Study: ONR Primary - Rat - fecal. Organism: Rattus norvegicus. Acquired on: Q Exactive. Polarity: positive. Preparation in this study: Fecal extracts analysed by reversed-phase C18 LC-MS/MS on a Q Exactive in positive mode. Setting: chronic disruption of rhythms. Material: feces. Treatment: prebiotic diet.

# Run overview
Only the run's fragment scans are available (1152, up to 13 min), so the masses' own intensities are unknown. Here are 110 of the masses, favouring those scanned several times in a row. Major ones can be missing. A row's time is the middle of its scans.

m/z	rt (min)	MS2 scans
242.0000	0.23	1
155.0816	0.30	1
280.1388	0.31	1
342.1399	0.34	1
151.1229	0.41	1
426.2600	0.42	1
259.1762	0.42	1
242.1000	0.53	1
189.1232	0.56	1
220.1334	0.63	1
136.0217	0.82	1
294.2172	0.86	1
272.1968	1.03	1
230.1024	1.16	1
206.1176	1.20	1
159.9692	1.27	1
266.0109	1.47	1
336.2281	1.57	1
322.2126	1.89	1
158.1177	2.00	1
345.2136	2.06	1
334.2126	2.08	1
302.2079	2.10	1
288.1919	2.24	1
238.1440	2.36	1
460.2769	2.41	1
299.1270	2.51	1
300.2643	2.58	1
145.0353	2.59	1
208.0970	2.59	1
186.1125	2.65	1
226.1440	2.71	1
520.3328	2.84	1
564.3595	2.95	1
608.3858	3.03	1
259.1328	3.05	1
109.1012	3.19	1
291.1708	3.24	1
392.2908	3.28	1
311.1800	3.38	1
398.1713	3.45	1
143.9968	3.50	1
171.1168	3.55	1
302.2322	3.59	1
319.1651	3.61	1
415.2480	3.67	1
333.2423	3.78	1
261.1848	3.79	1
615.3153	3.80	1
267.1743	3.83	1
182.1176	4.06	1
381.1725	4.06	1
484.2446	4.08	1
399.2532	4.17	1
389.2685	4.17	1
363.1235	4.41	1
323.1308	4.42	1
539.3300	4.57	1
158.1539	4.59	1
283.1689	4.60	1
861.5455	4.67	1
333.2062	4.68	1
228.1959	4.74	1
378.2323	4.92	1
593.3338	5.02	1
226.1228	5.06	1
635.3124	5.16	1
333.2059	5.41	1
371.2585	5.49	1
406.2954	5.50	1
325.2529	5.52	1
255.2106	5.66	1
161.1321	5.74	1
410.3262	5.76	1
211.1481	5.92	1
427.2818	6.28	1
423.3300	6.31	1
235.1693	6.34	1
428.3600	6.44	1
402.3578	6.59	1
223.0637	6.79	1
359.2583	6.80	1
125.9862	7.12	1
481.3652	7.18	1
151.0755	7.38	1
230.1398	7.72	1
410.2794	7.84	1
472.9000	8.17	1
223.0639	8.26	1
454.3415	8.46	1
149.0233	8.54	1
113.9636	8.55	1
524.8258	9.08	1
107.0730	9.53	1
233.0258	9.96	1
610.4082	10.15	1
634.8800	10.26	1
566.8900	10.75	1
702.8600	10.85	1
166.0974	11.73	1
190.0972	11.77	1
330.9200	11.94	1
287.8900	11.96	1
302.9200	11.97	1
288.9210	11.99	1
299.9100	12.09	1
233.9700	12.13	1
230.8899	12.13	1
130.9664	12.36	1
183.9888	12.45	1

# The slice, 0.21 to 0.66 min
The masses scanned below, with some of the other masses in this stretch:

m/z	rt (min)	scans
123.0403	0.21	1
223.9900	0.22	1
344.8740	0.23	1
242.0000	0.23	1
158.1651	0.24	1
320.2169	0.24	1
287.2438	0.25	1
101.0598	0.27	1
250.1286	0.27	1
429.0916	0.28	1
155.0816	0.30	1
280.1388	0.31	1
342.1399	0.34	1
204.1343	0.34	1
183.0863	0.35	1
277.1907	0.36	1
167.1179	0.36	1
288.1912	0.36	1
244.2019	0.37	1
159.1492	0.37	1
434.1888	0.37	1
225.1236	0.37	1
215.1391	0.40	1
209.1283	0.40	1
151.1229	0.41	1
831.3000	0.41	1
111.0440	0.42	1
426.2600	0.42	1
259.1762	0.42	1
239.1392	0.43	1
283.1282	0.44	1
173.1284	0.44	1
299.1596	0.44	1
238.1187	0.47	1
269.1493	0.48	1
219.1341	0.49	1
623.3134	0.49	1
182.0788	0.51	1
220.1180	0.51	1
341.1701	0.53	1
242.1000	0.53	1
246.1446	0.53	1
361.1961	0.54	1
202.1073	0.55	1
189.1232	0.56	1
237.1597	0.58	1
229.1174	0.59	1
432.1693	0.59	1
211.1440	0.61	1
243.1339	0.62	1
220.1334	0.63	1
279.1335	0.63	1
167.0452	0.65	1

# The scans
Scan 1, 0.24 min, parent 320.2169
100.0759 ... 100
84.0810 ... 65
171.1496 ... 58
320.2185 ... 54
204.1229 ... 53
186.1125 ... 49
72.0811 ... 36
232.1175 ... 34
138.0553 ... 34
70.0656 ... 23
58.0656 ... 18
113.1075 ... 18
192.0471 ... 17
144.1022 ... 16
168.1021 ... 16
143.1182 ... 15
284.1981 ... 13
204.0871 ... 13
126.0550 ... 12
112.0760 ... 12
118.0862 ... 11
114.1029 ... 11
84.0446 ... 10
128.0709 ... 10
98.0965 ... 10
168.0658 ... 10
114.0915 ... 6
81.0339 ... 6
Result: C14H30N3O5+; most likely C14H29N3O5 as [M+H]+. No structure assigned. Estimated probability 0.83.
Fragment ions:
58.0656 C3H8N+
70.0656 C4H8N+
72.0811 C4H10N+
81.0339 C5H5O+
84.0446 C4H6NO+
84.0810 C5H10N+
98.0965 C6H12N+
100.0759 C5H10NO+
112.0760 C6H10NO+
113.1075 C6H13N2+
114.0915 C6H12NO+
114.1029 C5H12N3+
118.0862 C5H12NO2+
126.0550 C6H8NO2+
128.0709 C6H10NO2+
138.0553 C7H8NO2+
143.1182 C7H15N2O+
144.1022 C7H14NO2+
168.0658 C8H10NO3+
168.1021 C9H14NO2+
171.1496 C9H19N2O+
186.1125 C9H16NO3+
204.0871 C8H14NO5+
204.1229 C9H18NO4+
232.1175 C10H18NO5+ (loss of C4H12N2)
284.1981 C14H26N3O3+ (loss of 2 H2O)
320.2185 C14H30N3O5+ precursor

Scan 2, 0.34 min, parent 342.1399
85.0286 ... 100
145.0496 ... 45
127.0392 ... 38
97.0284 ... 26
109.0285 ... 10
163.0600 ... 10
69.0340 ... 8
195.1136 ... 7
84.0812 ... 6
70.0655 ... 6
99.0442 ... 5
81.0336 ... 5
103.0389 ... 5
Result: C12H24NO10+; most likely C12H20O10 as [M+NH4]+. No structure assigned. Estimated probability 0.97.
Fragment ions:
69.0340 C4H5O+
81.0336 C5H5O+
85.0286 C4H5O2+
97.0284 C5H5O2+
99.0442 C5H7O2+
103.0389 C4H7O3+
109.0285 C6H5O2+
127.0392 C6H7O3+
145.0496 C6H9O4+
163.0600 C6H11O5+
Ranked candidates for C12H20O10 [M+NH4]+:
bis-fructose 2',1:2,1'-dianhydride, OCC1OC2(COC3(CO2)OC(CO)C(O)C3O)C(O)C1O (0.11)
OCC1OC(O)C(O)C(O)C1OC1OC2COC(C2O)C1O (0.10)
OCC1OC2OCC3(OCC(O)C(O)C3O)OC2C(O)C1O (0.10)
OCC1OC2OC3C(OC(CO)C(O)C3O)OC2C(O)C1O (0.10)
OCC1OC2OCC3(OC(CO)C(O)C3O)OC2C(O)C1O (0.09)
not listed (0.50)

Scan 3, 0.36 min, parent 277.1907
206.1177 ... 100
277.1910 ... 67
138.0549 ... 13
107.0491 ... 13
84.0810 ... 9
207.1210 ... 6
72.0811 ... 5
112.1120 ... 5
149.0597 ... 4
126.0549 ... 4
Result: C16H25N2O2+; most likely C16H24N2O2 as [M+H]+. No structure assigned. Estimated probability 0.87.
Fragment ions:
72.0811 C4H10N+
84.0810 C5H10N+
107.0491 C7H7O+
112.1120 C7H14N+
126.0549 C6H8NO2+
138.0549 C7H8NO2+
149.0597 C9H9O2+
206.1177 C12H16NO2+ (loss of C4H9N)
277.1910 C16H25N2O2+ precursor
Ranked candidates for C16H24N2O2 [M+H]+:
O=C(CCc1ccc(O)cc1)NCCCN1CCCC1 (in silico) (0.21)
not listed (0.79)

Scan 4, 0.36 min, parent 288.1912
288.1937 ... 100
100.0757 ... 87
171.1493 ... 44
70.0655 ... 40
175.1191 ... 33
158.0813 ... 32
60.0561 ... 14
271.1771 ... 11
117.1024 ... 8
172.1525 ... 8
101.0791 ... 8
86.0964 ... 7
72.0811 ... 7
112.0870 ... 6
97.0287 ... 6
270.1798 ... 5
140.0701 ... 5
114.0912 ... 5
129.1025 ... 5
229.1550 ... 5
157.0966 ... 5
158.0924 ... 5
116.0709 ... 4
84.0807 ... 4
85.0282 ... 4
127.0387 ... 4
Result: Tentatively N1-acetyl,N8-succinylspermidine, CC(=O)NCCCNCCCCNC(=O)CCC(=O)O (C13H25N3O4, [M+H]+). Estimated probability 0.61.
Fragment ions:
70.0655 C4H8N+
72.0811 C4H10N+
84.0807 C5H10N+
85.0282 C4H5O2+
86.0964 C5H12N+
97.0287 C5H5O2+
100.0757 C5H10NO+
112.0870 C5H10N3+
114.0912 C6H12NO+
116.0709 C5H10NO2+
117.1024 C5H13N2O+
127.0387 C6H7O3+
129.1025 C6H13N2O+
140.0701 C7H10NO2+
157.0966 C7H13N2O2+
158.0813 C7H12NO3+
158.0924 C6H12N3O2+
171.1493 C9H19N2O+
229.1550 C11H21N2O3+ (loss of C2H5NO)
288.1937 C13H26N3O4+ precursor
Ranked candidates for C13H25N3O4 [M+H]+:
N1-acetyl,N8-succinylspermidine, CC(=O)NCCCNCCCCNC(=O)CCC(=O)O (0.61)
not listed (0.39)

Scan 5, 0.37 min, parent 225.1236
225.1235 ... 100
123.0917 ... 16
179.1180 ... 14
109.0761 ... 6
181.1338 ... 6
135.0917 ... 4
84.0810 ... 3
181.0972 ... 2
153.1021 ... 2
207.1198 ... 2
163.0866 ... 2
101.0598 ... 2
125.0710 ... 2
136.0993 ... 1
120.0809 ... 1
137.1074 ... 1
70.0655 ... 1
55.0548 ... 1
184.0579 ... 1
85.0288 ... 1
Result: C11H17N2O3+; most likely C11H16N2O3 as [M+H]+. No structure assigned. Estimated probability 0.71.
Fragment ions:
55.0548 C4H7+
70.0655 C4H8N+
84.0810 C5H10N+
85.0288 C4H5O2+
101.0598 C5H9O2+
109.0761 C6H9N2+
120.0809 C8H10N+
123.0917 C7H11N2+
125.0710 C6H9N2O+
135.0917 C8H11N2+ (loss of C3H6O3)
137.1074 C8H13N2+ (loss of C3H4O3)
153.1021 C8H13N2O+ (loss of C3H4O2)
163.0866 C9H11N2O+ (loss of C2H6O2)
179.1180 C10H15N2O+ (loss of CH2O2)
181.0972 C9H13N2O2+ (loss of C2H4O)
181.1338 C10H17N2O+ (loss of CO2)
225.1235 C11H17N2O3+ precursor

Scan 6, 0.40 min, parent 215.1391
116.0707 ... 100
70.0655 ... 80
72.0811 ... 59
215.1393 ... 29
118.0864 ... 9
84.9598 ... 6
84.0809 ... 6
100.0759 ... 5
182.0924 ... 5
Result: Formula C10H18N2O3, ion [M+H]+. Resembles Valylproline (CC(C)C(N)C(=O)N1CCCC1C(=O)O) but not peak for peak; possibly an isomer. Class: Organic acids and derivatives / Carboxylic acids and derivatives.
Fragment ions:
70.0655 C4H8N+
72.0811 C4H10N+
84.0809 C5H10N+
116.0707 C5H10NO2+ (loss of C5H9NO)
118.0864 C5H12NO2+ (loss of C5H7NO)
215.1393 C10H19N2O3+ precursor

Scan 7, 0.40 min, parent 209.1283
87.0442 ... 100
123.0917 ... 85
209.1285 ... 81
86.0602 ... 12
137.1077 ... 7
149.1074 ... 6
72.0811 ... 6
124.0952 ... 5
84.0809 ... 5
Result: The ion is C11H17N2O2+. Estimated probability 0.97.
Fragment ions:
72.0811 C4H10N+
84.0809 C5H10N+
86.0602 C4H8NO+
87.0442 C4H7O2+
123.0917 C7H11N2+ (loss of C4H6O2)
137.1077 C8H13N2+ (loss of C3H4O2)
149.1074 C9H13N2+ (loss of C2H4O2)
209.1285 C11H17N2O2+ precursor

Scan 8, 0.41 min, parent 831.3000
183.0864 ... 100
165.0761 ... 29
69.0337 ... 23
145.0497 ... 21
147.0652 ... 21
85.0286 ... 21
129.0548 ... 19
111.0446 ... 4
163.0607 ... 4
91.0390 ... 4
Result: C30H55O26+; most likely C30H54O26 as [M+H]+. No structure assigned. Estimated probability 0.73.
Fragment ions:
69.0337 C4H5O+
85.0286 C4H5O2+
91.0390 C3H7O3+
111.0446 C6H7O2+
129.0548 C6H9O3+
145.0497 C6H9O4+
147.0652 C6H11O4+
163.0607 C6H11O5+
165.0761 C6H13O5+
183.0864 C6H15O6+

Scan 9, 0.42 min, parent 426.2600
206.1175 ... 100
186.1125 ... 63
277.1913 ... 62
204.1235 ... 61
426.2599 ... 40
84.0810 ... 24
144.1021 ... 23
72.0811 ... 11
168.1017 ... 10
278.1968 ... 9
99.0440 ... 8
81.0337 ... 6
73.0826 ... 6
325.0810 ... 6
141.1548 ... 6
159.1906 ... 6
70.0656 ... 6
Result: Candidate ion formulas, none certain: C21H36N3O6+, score 0.80. Top candidate: [M+H]+ of C21H35N3O6. If C21H36N3O6+: assigned product ions: 277.1913 C16H25N2O2+, 206.1175 C12H16NO2+, 204.1235 C9H18NO4+, 186.1125 C9H16NO3+, 168.1017 C9H14NO2+, 144.1021 C7H14NO2+, 99.0440 C5H7O2+, 84.0810 C5H10N+, 81.0337 C5H5O+, 72.0811 C4H10N+, 70.0656 C4H8N+.

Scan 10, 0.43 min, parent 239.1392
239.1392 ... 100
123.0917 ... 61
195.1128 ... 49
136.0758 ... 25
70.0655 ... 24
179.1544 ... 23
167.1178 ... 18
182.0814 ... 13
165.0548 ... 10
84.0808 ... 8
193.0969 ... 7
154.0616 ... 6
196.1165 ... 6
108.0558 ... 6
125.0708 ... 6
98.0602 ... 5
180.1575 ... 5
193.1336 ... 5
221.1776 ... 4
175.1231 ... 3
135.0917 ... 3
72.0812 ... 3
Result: Best ion formula, uncertain: C12H19N2O3+. Estimated probability 0.87.
Fragment ions:
70.0655 C4H8N+
72.0812 C4H10N+
84.0808 C5H10N+
98.0602 C5H8NO+
123.0917 C7H11N2+
125.0708 C6H9N2O+
135.0917 C8H11N2+
136.0758 C8H10NO+
165.0548 C9H9O3+ (loss of C3H10N2)
167.1178 C9H15N2O+ (loss of C3H4O2)
175.1231 C11H15N2+ (loss of CH2O2 + H2O)
182.0814 C9H12NO3+ (loss of C3H7N)
193.0969 C10H13N2O2+ (loss of C2H6O)
193.1336 C11H17N2O+ (loss of CH2O2)
195.1128 C10H15N2O2+ (loss of C2H4O)
239.1392 C12H19N2O3+ precursor

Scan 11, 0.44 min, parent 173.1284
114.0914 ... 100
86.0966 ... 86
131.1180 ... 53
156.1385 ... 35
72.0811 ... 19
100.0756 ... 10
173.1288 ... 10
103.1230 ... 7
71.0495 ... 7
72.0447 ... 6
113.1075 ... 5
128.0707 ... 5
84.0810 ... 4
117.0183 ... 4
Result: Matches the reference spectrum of N-(4-acetamidobutyl)acetamide. Formula C8H16N2O2, ion [M+H]+, structure CC(=O)NCCCCNC(C)=O. Belongs to Organic acids and derivatives / Carboxylic acids and derivatives.
Fragment ions:
71.0495 C4H7O+
72.0447 C3H6NO+
72.0811 C4H10N+
84.0810 C5H10N+ (loss of C3H7NO2)
86.0966 C5H12N+ (loss of C3H5NO2)
100.0756 C5H10NO+ from *CCCNC(C)=O
103.1230 C5H15N2+ (loss of C3H2O2)
113.1075 C6H13N2+ (loss of C2H4O2)
114.0914 C6H12NO+ from *CCCCNC(C)=O
128.0707 C6H10NO2+ (loss of C2H7N)
131.1180 C6H15N2O+ (loss of C2H2O)
173.1288 C8H17N2O2+ precursor

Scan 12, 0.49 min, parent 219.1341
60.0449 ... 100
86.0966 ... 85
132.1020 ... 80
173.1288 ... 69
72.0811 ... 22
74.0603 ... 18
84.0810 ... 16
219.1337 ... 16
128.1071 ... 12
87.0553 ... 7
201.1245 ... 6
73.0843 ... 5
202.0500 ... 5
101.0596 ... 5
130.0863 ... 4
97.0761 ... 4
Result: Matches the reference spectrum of Serylleucine. Formula C9H18N2O4, ion [M+H]+, structure CC(C)CC(NC(=O)C(N)CO)C(=O)O. The isomer Ser-Ile (CCC(C)C(NC(=O)C(N)CO)C(=O)O) fits about as well. (Organic acids and derivatives > Carboxylic acids and derivatives).
Fragment ions:
60.0449 C2H6NO+
72.0811 C4H10N+
74.0603 C3H8NO+
84.0810 C5H10N+
86.0966 C5H12N+
87.0553 C3H7N2O+
128.1071 C7H14NO+ (loss of C2H5NO3)
132.1020 C6H14NO2+ (loss of C3H5NO2)
173.1288 C8H17N2O2+ (loss of CH2O2)
201.1245 C9H17N2O3+ (loss of H2O)
219.1337 C9H19N2O4+ precursor

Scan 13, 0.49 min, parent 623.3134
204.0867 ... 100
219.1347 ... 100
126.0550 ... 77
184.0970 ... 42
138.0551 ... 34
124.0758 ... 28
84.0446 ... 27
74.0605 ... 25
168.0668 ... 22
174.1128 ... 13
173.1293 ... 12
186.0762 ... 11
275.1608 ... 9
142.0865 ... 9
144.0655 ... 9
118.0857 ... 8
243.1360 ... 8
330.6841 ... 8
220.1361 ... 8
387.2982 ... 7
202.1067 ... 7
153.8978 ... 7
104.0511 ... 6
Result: By mass alone: 174.1128 C8H16NO3+, 173.1293 C8H17N2O2+, 144.0655 C6H10NO3+, 142.0865 C7H12NO2+, 138.0551 C7H8NO2+, 126.0550 C6H8NO2+, 124.0758 C7H10NO+, 84.0446 C4H6NO+, 74.0605 C3H8NO+. Possible markers: 84.0446 (glutamate or glutamine fragment).

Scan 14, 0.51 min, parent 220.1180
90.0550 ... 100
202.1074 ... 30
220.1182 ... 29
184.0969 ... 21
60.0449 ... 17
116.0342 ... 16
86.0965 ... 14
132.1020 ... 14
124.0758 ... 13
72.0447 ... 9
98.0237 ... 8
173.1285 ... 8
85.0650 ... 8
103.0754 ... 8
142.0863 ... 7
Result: Neutral formula C9H17NO5 ([M+H]+); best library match pantothenic acid, SMILES CC(C)(CO)C(O)C(=O)NCCC(=O)O. Belongs to Organooxygen compounds.
Fragment ions:
72.0447 C3H6NO+
85.0650 C5H9O+
86.0965 C5H12N+
90.0550 C3H8NO2+
98.0237 C4H4NO2+
103.0754 C5H11O2+ from *C(O)C(C)(C)CO
116.0342 C4H6NO3+ from *C(=O)NCCC(=O)O
124.0758 C7H10NO+
142.0863 C7H12NO2+ (loss of C2H6O3)
184.0969 C9H14NO3+ (loss of 2 H2O)
202.1074 C9H16NO4+ (loss of H2O)
220.1182 C9H18NO5+ precursor

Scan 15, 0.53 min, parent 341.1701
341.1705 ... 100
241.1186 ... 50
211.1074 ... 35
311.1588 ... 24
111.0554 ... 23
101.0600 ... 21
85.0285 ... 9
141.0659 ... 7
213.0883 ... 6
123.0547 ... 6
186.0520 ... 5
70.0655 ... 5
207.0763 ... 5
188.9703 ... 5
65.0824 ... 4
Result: Best ion formula, uncertain: C16H25N2O6+. Estimated probability 0.63.
Fragment ions:
70.0655 C4H8N+
85.0285 C4H5O2+
101.0600 C5H9O2+
111.0554 C5H7N2O+
123.0547 C6H7N2O+
141.0659 C6H9N2O2+
186.0520 C8H10O5+•
207.0763 C10H11N2O3+
211.1074 C10H15N2O3+
241.1186 C11H17N2O4+
341.1705 C16H25N2O6+ precursor

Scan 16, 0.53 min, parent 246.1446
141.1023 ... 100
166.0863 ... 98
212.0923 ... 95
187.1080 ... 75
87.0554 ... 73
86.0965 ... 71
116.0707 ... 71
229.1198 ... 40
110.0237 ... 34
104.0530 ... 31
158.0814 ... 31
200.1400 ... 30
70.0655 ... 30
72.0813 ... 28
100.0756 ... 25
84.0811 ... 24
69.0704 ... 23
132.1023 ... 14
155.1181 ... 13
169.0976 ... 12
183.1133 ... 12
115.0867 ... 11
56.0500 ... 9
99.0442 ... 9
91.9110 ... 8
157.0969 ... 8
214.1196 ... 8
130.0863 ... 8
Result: C10H20N3O4+; most likely C10H19N3O4 as [M+H]+. No structure assigned. Estimated probability 0.98. Likely class: Carboxylic acids and derivatives.
Fragment ions:
56.0500 C3H6N+
69.0704 C5H9+
70.0655 C4H8N+
72.0813 C4H10N+
84.0811 C5H10N+
86.0965 C5H12N+
87.0554 C3H7N2O+
99.0442 C5H7O2+
100.0756 C5H10NO+
110.0237 C5H4NO2+
115.0867 C5H11N2O+
116.0707 C5H10NO2+
130.0863 C6H12NO2+
132.1023 C6H14NO2+
141.1023 C7H13N2O+
155.1181 C8H15N2O+ (loss of C2H5NO3)
157.0969 C7H13N2O2+ (loss of C3H7NO2)
158.0814 C7H12NO3+ (loss of C3H8N2O)
166.0863 C9H12NO2+
169.0976 C8H13N2O2+ (loss of C2H7NO2)
183.1133 C9H15N2O2+ (loss of CH5NO2)
187.1080 C8H15N2O3+ (loss of C2H5NO)
200.1400 C9H18N3O2+ (loss of CH2O2)
214.1196 C9H16N3O3+ (loss of CH4O)
Ranked candidates for C10H19N3O4 [M+H]+:
Asparaginyl-Isoleucine, CCC(C)C(NC(=O)C(N)CC(N)=O)C(=O)O (0.11)
Asn-Leu, CC(C)CC(NC(=O)C(N)CC(N)=O)C(=O)O (0.05)
not listed (0.84)

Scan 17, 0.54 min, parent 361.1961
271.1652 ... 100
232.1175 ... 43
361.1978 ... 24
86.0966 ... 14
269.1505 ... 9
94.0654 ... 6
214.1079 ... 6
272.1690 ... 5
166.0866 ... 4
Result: Candidate ion formulas, none certain: C16H29N2O7+, score 0.25. By mass alone: 94.0654 C6H8N+, 86.0966 C5H12N+.

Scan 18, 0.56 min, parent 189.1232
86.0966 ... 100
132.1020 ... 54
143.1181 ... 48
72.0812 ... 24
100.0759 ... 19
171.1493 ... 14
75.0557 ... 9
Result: C8H17N2O3+; most likely C8H16N2O3 as [M+H]+. No structure assigned. Estimated probability 0.97. Likely class: Carboxylic acids and derivatives.
Fragment ions:
72.0812 C4H10N+
75.0557 C2H7N2O+
86.0966 C5H12N+
100.0759 C5H10NO+ (loss of C3H7NO2)
132.1020 C6H14NO2+ (loss of C2H3NO)
143.1181 C7H15N2O+ (loss of CH2O2)
Ranked candidates for C8H16N2O3 [M+H]+:
Gly-Ile, CCC(C)C(NC(=O)CN)C(=O)O (0.14)
Gly-Leu, CC(C)CC(NC(=O)CN)C(=O)O (0.07)
not listed (0.79)

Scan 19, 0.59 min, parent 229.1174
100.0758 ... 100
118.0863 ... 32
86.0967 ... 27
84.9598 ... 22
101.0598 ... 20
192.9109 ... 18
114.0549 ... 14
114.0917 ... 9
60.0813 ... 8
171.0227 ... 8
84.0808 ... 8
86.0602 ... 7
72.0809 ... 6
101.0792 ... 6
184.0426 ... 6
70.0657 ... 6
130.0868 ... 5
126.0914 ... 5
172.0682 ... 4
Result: Elutes with scan 16, and the two masses fit one molecule, C10H19N3O4, as [M+H]+ there and [M+H-NH3]+ here. The ion is then C10H17N2O4+.
Fragment ions:
60.0813 C3H10N+
70.0657 C4H8N+
72.0809 C4H10N+
84.0808 C5H10N+
86.0602 C4H8NO+
86.0967 C5H12N+
100.0758 C5H10NO+
101.0598 C5H9O2+
114.0549 C5H8NO2+
114.0917 C6H12NO+
118.0863 C5H12NO2+
126.0914 C7H12NO+
130.0868 C6H12NO2+ (loss of C4H5NO2)

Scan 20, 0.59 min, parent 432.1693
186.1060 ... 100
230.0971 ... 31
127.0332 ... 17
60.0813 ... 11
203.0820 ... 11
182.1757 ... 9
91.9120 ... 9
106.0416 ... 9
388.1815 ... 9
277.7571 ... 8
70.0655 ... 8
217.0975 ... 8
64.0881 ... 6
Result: By mass alone: 70.0655 C4H8N+, 60.0813 C3H10N+.

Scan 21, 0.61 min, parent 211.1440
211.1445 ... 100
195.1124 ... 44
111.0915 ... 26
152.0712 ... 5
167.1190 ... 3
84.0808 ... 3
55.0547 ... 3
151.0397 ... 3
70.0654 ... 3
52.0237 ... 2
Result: The ion is C11H19N2O2+. Estimated probability 0.94.
Fragment ions:
55.0547 C4H7+
70.0654 C4H8N+
84.0808 C5H10N+
111.0915 C6H11N2+
152.0712 C8H10NO2+ (loss of C3H9N)
167.1190 C9H15N2O+ (loss of C2H4O)
195.1124 C10H15N2O2+ (loss of CH4)
211.1445 C11H19N2O2+ precursor

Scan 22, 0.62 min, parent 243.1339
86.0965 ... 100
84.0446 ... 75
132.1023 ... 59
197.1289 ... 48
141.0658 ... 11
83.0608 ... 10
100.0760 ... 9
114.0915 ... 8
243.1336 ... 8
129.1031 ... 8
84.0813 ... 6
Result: The ion is C11H19N2O4+. Estimated probability 1.00. Likely class: Carboxylic acids and derivatives.
Fragment ions:
83.0608 C4H7N2+
84.0446 C4H6NO+
84.0813 C5H10N+
86.0965 C5H12N+
100.0760 C5H10NO+
114.0915 C6H12NO+
129.1031 C6H13N2O+
132.1023 C6H14NO2+
141.0658 C6H9N2O2+
197.1289 C10H17N2O2+ (loss of CH2O2)
243.1336 C11H19N2O4+ precursor

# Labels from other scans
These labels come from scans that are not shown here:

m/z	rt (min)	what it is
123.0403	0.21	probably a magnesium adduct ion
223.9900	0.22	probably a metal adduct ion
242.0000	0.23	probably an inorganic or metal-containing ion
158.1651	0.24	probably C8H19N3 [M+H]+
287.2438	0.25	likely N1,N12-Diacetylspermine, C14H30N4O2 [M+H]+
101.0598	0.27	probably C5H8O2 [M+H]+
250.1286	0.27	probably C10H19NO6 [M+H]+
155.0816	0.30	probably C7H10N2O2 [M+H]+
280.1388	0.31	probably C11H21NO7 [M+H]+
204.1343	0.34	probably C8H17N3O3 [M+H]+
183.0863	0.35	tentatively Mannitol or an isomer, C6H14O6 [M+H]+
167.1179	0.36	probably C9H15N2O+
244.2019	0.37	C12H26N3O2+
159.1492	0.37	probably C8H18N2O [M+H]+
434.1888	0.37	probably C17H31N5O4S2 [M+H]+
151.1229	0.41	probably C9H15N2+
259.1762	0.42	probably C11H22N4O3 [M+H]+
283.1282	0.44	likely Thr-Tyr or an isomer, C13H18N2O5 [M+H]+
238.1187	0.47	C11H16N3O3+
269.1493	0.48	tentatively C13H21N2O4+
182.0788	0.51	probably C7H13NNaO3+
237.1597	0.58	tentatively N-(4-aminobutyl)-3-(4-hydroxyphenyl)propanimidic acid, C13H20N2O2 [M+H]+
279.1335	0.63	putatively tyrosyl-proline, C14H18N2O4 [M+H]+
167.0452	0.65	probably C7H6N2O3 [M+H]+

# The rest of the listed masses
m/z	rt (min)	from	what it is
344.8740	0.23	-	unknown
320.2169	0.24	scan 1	probably C14H29N3O5 [M+H]+
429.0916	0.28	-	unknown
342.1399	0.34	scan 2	probably C12H20O10 [M+NH4]+
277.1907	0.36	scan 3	probably C16H24N2O2 [M+H]+
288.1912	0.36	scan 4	tentatively N1-acetyl,N8-succinylspermidine, C13H25N3O4 [M+H]+
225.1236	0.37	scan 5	probably C11H16N2O3 [M+H]+
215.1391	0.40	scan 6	tentatively Valylproline or an isomer, C10H18N2O3 [M+H]+
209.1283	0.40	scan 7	C11H17N2O2+
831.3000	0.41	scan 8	probably C30H54O26 [M+H]+
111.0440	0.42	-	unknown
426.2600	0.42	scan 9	unknown
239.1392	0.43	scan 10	tentatively C12H19N2O3+
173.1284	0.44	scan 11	putatively N-(4-acetamidobutyl)acetamide, C8H16N2O2 [M+H]+
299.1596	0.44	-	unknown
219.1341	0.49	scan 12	putatively Serylleucine or an isomer, C9H18N2O4 [M+H]+
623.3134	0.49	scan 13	unknown
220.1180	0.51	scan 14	putatively pantothenic acid, C9H17NO5 [M+H]+
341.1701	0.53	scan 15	tentatively C16H25N2O6+
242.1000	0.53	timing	probably [M+Na]+ of the molecule that gives 220.1180 (putatively pantothenic acid)
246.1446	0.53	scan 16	probably C10H19N3O4 [M+H]+
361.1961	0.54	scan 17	unknown
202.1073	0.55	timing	probably [M+H-H2O]+ of the molecule that gives 220.1180 (putatively pantothenic acid)
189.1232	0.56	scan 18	probably C8H16N2O3 [M+H]+
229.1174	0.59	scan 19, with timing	probably [M+H-NH3]+ of the molecule that gives 246.1446 (C10H19N3O4)
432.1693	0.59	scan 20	unknown
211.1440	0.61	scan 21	C11H19N2O2+
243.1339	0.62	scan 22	C11H19N2O4+
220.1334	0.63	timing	probably [M+H-NH3]+ of the molecule that gives 237.1597 (C13H20N2O2)

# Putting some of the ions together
- At 0.51 min, 3 masses probably come from one molecule, putatively pantothenic acid (C9H17NO5): 220.1180 [M+H]+, 242.1000 [M+Na]+ and 202.1073 [M+H-H2O]+.
- At 0.53 min, 2 masses probably come from one molecule, C10H19N3O4: 246.1446 [M+H]+ and 229.1174 [M+H-NH3]+.
- At 0.58 min, 2 masses probably come from one molecule, tentatively N-(4-aminobutyl)-3-(4-hydroxyphenyl)propanimidic acid (C13H20N2O2): 237.1597 [M+H]+ and 220.1334 [M+H-NH3]+.